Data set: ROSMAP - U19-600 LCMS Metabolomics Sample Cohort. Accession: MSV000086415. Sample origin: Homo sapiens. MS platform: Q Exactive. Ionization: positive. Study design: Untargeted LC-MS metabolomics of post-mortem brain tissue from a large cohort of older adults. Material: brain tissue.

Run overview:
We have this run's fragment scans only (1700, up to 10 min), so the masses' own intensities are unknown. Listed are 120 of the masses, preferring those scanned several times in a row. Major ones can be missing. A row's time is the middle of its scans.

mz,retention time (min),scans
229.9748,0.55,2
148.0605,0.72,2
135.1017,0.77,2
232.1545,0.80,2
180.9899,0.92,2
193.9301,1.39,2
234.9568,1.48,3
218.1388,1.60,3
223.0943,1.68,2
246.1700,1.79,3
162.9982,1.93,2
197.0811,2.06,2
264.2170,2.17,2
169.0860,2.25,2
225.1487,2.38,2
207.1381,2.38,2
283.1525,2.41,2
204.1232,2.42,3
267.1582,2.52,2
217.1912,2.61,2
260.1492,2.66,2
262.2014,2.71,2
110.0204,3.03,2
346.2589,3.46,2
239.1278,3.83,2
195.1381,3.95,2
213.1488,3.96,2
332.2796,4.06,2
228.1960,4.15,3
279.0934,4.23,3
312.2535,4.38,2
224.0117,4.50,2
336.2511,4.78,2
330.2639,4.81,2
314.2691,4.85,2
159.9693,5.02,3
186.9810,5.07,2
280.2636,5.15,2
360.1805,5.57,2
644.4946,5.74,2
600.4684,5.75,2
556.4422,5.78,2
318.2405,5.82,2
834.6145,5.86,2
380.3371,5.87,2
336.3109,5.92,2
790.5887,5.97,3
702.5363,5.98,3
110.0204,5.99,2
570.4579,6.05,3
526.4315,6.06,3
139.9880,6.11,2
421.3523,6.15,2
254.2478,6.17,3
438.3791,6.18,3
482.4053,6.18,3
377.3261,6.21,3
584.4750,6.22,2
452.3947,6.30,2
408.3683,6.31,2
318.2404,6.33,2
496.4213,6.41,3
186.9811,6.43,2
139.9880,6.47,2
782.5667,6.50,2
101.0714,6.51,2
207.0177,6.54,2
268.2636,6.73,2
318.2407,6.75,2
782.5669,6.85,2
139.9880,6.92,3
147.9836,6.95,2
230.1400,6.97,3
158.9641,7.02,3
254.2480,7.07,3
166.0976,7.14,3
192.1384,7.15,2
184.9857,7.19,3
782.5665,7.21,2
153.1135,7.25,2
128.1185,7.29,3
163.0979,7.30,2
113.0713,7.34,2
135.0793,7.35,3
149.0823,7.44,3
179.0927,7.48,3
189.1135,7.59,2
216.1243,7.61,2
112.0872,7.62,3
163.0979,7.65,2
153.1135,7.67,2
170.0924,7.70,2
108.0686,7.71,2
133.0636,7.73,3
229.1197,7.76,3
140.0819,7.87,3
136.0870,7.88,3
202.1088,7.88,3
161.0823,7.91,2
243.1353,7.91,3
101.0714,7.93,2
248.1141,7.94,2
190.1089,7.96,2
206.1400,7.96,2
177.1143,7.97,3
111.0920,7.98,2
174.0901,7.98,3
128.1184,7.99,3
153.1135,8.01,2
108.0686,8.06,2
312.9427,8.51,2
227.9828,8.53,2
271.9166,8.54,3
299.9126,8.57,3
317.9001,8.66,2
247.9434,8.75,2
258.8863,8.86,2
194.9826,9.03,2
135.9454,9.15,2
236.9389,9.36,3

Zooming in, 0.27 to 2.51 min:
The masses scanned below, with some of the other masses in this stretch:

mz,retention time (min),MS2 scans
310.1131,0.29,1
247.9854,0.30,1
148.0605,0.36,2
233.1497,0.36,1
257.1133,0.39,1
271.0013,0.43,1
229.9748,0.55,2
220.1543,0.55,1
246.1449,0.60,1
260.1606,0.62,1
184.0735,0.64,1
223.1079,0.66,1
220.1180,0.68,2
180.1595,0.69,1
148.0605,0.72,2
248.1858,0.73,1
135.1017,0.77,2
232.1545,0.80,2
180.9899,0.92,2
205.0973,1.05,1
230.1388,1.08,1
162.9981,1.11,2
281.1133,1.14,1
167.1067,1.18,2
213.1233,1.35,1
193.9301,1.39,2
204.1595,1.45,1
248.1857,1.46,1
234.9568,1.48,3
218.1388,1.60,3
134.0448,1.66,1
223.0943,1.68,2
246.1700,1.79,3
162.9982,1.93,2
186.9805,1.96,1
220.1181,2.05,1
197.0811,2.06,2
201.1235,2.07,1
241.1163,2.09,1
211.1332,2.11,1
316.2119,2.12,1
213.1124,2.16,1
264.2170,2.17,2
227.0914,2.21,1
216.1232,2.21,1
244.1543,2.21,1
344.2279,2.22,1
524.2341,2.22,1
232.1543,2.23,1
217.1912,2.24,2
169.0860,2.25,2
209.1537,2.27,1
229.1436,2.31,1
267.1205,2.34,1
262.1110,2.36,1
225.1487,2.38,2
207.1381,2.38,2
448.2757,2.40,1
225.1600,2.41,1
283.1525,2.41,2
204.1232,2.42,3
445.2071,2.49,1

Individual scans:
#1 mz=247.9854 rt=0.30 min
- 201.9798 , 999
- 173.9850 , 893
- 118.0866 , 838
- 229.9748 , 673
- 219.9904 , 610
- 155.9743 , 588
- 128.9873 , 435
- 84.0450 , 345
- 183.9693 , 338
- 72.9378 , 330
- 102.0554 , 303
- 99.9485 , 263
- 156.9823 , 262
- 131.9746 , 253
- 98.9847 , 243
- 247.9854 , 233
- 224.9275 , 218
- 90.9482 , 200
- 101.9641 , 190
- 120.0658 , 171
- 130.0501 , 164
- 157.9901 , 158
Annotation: Likely inorganic or metal-containing ion.

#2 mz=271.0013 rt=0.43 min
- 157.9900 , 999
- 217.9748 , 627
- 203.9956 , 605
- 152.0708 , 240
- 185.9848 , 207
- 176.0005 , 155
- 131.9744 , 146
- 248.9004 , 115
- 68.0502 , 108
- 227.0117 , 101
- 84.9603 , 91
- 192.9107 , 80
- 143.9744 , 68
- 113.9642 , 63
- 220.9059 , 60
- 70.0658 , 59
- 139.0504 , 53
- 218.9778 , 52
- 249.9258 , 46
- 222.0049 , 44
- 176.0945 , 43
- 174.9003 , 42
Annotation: Reads as iron adduct ion (FeC5H14N3O4Cl+).

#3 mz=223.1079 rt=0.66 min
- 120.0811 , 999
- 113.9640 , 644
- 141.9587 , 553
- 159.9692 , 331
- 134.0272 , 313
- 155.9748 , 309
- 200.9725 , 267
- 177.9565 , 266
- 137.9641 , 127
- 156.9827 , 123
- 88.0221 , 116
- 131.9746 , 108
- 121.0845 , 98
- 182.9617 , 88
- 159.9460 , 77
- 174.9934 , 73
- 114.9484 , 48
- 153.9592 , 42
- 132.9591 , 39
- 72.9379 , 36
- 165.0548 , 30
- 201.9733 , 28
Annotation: [M+H]+ of C11H14N2O3; probably Glycyl-phenylalanine, NCC(=O)NC(Cc1ccccc1)C(=O)O or a near isomer. Some main peaks are unassigned, so the spectrum may be mixed.

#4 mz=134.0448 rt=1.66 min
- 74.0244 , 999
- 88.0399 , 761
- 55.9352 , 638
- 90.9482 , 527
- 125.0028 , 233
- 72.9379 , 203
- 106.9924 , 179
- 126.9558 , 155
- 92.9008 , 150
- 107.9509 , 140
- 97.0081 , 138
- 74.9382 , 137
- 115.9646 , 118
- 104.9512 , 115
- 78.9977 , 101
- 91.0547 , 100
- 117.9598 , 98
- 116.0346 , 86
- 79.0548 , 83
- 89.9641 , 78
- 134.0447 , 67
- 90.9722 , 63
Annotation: Losses from the precursor: CH2O2 to 88.0399, C2H4O2 to 74.0244. The ion is C4H8NO4+. This scan alone may not settle the call. Some main peaks are unassigned, so the spectrum may be mixed.

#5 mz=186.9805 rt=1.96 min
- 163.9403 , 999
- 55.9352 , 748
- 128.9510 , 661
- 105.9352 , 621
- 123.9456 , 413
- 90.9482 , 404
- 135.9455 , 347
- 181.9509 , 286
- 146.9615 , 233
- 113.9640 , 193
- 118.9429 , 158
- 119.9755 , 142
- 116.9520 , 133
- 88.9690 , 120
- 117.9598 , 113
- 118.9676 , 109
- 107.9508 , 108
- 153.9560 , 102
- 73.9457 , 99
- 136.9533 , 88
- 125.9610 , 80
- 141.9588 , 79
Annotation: Likely inorganic or metal-containing ion.

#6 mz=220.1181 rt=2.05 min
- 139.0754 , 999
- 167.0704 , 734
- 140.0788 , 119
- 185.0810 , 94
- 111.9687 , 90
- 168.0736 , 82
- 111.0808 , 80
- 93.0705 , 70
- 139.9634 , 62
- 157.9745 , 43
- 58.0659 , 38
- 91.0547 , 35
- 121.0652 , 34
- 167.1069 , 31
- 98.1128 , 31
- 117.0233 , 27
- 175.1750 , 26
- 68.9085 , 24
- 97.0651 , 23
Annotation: C9H18NO5+; most likely C9H14O5 as [M+NH4]+. No structure assigned.
Ranked candidates for C9H14O5 [M+NH4]+: 4-oxononanedioic acid, O=C(O)CCCCC(=O)CCC(=O)O (0.11); 5-oxononanedioic acid, O=C(O)CCCC(=O)CCCC(=O)O (0.05); other (0.84)

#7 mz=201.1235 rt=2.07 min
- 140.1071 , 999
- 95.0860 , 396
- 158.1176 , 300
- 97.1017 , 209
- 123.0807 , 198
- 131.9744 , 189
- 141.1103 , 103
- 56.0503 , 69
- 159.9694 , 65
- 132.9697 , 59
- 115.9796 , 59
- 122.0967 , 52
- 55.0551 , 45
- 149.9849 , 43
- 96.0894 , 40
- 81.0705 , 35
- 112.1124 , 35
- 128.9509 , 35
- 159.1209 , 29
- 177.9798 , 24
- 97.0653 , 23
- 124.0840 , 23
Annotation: The ion is C9H17N2O3+.

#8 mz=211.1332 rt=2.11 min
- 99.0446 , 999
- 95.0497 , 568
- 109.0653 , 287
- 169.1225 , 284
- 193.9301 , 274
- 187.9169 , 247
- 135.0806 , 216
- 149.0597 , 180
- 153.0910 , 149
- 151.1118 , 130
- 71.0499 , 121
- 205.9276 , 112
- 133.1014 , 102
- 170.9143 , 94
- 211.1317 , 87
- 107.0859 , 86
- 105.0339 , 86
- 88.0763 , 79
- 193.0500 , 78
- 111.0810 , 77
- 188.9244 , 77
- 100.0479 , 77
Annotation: The ion is C12H19O3+.

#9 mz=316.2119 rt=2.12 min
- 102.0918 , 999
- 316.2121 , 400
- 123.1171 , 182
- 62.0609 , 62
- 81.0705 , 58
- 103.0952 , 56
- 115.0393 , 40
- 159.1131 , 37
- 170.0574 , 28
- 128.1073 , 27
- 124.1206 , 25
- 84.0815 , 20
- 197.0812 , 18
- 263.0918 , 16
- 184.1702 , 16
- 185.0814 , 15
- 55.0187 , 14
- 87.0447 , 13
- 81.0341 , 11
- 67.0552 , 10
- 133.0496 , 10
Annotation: C16H30NO5+; most likely C16H29NO5 as [M+H]+. No structure assigned. Likely class: Fatty Acyls.
Ranked candidates for C16H29NO5 [M+H]+: COC(=O)CCC(=O)OCCN1C(C)(C)CC(O)CC1(C)C (0.11); CC1(C)CC(OC(=O)CCCC(=O)O)CC(C)(C)N1CCO (in silico) (0.03); COC(=O)CCC(=O)OC1CC(C)(C)N(CCO)C(C)(C)C1 (in silico) (0.03); other (0.83)

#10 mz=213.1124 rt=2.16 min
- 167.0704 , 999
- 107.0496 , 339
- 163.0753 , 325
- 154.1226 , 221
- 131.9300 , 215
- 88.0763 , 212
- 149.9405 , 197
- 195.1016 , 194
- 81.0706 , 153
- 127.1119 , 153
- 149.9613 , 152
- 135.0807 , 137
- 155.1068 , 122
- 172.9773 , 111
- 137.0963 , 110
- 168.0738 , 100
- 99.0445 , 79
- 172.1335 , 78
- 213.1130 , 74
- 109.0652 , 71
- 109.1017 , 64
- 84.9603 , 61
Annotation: C11H17O4+; most likely C11H16O4 as [M+H]+. No structure assigned.

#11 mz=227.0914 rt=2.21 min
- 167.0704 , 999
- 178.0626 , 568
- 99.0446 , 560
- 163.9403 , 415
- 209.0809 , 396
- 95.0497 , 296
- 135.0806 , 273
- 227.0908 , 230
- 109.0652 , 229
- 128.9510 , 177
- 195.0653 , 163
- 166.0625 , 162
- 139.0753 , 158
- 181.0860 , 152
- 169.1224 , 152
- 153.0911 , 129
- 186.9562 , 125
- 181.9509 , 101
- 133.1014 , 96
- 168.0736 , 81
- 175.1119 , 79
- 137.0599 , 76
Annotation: C11H15O5+; most likely C11H14O5 as [M+H]+. No structure assigned.

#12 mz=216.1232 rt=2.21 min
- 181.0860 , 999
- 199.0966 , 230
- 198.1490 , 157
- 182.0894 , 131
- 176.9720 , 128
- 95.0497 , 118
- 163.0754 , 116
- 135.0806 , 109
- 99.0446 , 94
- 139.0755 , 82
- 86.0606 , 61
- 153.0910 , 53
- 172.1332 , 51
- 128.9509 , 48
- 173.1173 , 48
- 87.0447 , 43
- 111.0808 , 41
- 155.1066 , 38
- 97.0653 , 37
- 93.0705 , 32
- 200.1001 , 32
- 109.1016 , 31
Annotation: The ion is C10H18NO4+.

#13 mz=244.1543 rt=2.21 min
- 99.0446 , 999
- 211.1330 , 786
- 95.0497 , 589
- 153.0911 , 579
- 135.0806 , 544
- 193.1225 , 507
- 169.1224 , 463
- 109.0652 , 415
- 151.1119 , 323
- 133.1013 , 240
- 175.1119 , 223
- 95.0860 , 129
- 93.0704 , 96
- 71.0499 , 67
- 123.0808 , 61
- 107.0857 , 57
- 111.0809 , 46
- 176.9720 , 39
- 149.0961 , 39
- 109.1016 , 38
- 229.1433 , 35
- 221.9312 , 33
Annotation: The ion is C12H22NO4+.

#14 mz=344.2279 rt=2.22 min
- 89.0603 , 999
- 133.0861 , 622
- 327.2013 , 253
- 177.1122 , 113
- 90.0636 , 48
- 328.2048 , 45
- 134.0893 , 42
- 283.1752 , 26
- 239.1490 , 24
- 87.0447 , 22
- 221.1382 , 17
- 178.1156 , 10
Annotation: heptaethylene glycol, OCCOCCOCCOCCOCCOCCOCCO; C14H30O8, [M+NH4]+. No standard was run.
Ranked candidates for C14H30O8 [M+NH4]+: heptaethylene glycol, OCCOCCOCCOCCOCCOCCOCCO (0.96); other (0.04)

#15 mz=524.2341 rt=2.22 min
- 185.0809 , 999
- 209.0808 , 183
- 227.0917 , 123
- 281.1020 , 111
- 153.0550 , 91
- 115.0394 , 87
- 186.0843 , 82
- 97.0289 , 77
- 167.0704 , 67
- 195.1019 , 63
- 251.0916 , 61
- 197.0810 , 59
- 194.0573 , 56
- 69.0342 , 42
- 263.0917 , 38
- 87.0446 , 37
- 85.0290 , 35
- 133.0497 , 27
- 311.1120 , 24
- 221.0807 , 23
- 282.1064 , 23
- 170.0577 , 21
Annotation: C22H38NO13+; most likely C22H34O13 as [M+NH4]+. No structure assigned.

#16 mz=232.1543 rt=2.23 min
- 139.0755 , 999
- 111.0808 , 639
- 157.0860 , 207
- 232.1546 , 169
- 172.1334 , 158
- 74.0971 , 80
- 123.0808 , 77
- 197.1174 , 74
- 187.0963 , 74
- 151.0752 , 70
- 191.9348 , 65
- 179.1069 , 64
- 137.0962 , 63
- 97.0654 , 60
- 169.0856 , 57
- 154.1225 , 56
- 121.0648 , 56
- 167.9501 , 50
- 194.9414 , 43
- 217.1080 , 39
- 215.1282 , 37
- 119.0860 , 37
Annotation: C11H22NO4+; most likely C11H18O4 as [M+NH4]+. No structure assigned.

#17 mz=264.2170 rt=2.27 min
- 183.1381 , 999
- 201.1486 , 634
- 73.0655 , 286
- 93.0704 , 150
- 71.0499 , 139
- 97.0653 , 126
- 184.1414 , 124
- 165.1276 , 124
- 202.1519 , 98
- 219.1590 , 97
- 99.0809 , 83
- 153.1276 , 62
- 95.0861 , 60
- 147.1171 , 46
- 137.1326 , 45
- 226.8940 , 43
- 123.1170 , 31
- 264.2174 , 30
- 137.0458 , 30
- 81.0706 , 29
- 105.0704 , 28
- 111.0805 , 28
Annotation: The ion is C13H30NO4+.

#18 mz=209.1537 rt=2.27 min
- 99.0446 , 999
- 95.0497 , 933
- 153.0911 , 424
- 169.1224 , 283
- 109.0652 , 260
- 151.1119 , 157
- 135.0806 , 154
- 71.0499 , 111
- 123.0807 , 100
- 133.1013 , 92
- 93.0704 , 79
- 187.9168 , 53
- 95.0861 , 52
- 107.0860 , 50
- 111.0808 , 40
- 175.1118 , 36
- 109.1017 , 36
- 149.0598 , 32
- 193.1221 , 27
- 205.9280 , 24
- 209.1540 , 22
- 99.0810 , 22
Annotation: The ion is C13H21O2+.

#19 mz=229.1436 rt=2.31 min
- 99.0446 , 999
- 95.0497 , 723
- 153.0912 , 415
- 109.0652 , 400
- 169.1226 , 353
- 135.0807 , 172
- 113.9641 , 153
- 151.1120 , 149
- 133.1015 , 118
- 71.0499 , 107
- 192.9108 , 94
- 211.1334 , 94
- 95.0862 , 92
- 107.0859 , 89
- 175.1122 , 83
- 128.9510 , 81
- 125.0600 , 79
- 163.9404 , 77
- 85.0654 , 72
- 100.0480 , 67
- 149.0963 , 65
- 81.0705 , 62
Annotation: The ion is C12H21O4+.

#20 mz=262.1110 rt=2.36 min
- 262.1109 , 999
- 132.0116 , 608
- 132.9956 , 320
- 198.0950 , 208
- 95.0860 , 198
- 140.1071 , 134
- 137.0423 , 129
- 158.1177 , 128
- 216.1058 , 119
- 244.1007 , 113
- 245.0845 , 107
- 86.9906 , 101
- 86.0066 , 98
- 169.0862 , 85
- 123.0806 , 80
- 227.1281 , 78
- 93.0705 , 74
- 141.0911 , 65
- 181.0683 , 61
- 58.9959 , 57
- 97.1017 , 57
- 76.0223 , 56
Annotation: C11H20NO4S+; most likely C11H19NO4S as [M+H]+. No structure assigned. Likely class: Carboxylic acids and derivatives.
Ranked candidates for C11H19NO4S [M+H]+: O=C(O)CCCCCCC1NC(C(=O)O)CS1 (in silico) (0.18); other (0.82)

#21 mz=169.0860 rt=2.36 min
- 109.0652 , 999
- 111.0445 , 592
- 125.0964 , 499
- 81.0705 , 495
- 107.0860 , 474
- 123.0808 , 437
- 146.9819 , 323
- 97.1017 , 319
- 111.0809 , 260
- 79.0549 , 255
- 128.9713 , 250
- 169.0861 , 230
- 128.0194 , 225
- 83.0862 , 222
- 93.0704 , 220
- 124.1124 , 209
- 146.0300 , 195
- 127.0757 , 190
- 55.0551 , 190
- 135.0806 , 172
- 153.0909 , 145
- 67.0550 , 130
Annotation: The ion is C9H13O3+.

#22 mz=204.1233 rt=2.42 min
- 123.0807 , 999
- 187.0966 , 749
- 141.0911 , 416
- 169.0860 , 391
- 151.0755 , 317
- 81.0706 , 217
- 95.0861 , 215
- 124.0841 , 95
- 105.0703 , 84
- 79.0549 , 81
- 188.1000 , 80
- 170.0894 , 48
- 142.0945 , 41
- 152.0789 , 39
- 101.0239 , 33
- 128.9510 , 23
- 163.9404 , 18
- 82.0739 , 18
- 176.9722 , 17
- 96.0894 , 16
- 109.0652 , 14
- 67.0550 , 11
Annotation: The ion is C9H18NO4+.

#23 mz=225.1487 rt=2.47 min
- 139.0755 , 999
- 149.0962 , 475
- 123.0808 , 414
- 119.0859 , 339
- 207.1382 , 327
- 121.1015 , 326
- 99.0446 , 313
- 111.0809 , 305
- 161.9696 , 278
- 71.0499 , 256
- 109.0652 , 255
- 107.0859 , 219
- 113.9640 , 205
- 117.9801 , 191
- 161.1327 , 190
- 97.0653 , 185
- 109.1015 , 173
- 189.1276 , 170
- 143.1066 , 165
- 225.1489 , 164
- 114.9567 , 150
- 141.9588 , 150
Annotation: The ion is C13H21O3+.

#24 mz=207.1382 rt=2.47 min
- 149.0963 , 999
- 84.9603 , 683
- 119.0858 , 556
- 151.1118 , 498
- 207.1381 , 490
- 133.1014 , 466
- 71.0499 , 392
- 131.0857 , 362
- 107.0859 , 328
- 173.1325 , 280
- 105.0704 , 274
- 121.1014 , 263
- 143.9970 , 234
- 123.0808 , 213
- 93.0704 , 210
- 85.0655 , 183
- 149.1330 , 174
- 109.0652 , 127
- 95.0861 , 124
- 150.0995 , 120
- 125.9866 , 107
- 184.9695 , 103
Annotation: The ion is C13H19O2+.

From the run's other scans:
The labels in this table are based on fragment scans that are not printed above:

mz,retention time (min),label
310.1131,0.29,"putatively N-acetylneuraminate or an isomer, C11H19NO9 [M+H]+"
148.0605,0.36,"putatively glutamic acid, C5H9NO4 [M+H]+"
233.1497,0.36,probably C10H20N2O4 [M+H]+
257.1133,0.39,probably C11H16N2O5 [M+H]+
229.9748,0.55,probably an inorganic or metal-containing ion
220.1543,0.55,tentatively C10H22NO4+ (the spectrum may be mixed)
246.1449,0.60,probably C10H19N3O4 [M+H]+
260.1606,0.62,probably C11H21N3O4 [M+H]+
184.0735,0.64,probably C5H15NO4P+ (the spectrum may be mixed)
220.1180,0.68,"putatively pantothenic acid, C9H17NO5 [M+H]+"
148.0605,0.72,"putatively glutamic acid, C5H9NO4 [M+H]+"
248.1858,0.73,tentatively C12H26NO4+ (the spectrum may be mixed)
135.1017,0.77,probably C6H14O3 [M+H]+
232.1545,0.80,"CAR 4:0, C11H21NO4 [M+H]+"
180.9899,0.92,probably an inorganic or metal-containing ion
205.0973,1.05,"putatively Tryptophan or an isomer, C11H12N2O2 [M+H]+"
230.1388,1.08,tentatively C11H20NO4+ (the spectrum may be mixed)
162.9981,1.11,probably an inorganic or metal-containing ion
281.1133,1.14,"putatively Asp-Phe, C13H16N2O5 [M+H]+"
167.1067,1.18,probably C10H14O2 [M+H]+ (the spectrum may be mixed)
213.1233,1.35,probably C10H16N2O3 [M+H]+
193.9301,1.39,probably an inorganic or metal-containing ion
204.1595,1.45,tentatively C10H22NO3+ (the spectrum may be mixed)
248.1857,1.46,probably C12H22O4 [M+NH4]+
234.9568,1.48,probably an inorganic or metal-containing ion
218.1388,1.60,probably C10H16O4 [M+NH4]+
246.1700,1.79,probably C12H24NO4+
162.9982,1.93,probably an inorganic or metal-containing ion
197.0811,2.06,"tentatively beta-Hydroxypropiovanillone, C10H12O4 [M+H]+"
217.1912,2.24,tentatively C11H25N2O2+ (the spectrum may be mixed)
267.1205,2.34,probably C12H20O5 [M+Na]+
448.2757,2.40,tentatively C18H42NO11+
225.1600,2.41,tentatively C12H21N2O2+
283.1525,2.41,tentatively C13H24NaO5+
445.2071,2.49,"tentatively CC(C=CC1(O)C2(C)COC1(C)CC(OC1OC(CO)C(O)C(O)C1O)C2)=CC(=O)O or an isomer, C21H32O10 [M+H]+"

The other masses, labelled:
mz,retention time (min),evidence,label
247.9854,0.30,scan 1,probably an inorganic or metal-containing ion
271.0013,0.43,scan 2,probably an iron adduct ion
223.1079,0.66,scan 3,"likely Glycyl-phenylalanine or an isomer, C11H14N2O3 [M+H]+ (the spectrum may be mixed)"
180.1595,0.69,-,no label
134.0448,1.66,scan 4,probably C4H8NO4+ (the spectrum may be mixed)
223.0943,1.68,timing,probably [M+Na]+ of the molecule that gives 218.1388 (C10H16O4)
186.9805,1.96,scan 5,probably an inorganic or metal-containing ion
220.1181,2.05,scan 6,probably C9H14O5 [M+NH4]+
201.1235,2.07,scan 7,C9H17N2O3+
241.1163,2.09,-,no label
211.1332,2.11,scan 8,C12H19O3+
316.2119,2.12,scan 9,probably C16H29NO5 [M+H]+
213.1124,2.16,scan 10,probably C11H16O4 [M+H]+
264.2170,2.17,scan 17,C13H30NO4+
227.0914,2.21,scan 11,probably C11H14O5 [M+H]+
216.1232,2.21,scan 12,C10H18NO4+
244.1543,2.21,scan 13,C12H22NO4+
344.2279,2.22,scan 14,"heptaethylene glycol, C14H30O8 [M+NH4]+, usually a lab contaminant"
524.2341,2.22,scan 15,probably C22H34O13 [M+NH4]+
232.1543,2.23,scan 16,probably C11H18O4 [M+NH4]+
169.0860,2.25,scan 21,C9H13O3+
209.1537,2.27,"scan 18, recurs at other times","C13H21O2+ (perhaps background, or a peak's tail)"
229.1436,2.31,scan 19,C12H21O4+
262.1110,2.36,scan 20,probably C11H19NO4S [M+H]+
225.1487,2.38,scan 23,C13H21O3+
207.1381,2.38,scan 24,C13H19O2+
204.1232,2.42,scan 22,C9H18NO4+

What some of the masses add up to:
- At 1.60 min, 2 masses probably come from one molecule, C10H16O4: 218.1388 [M+NH4]+ and 223.0943 [M+Na]+.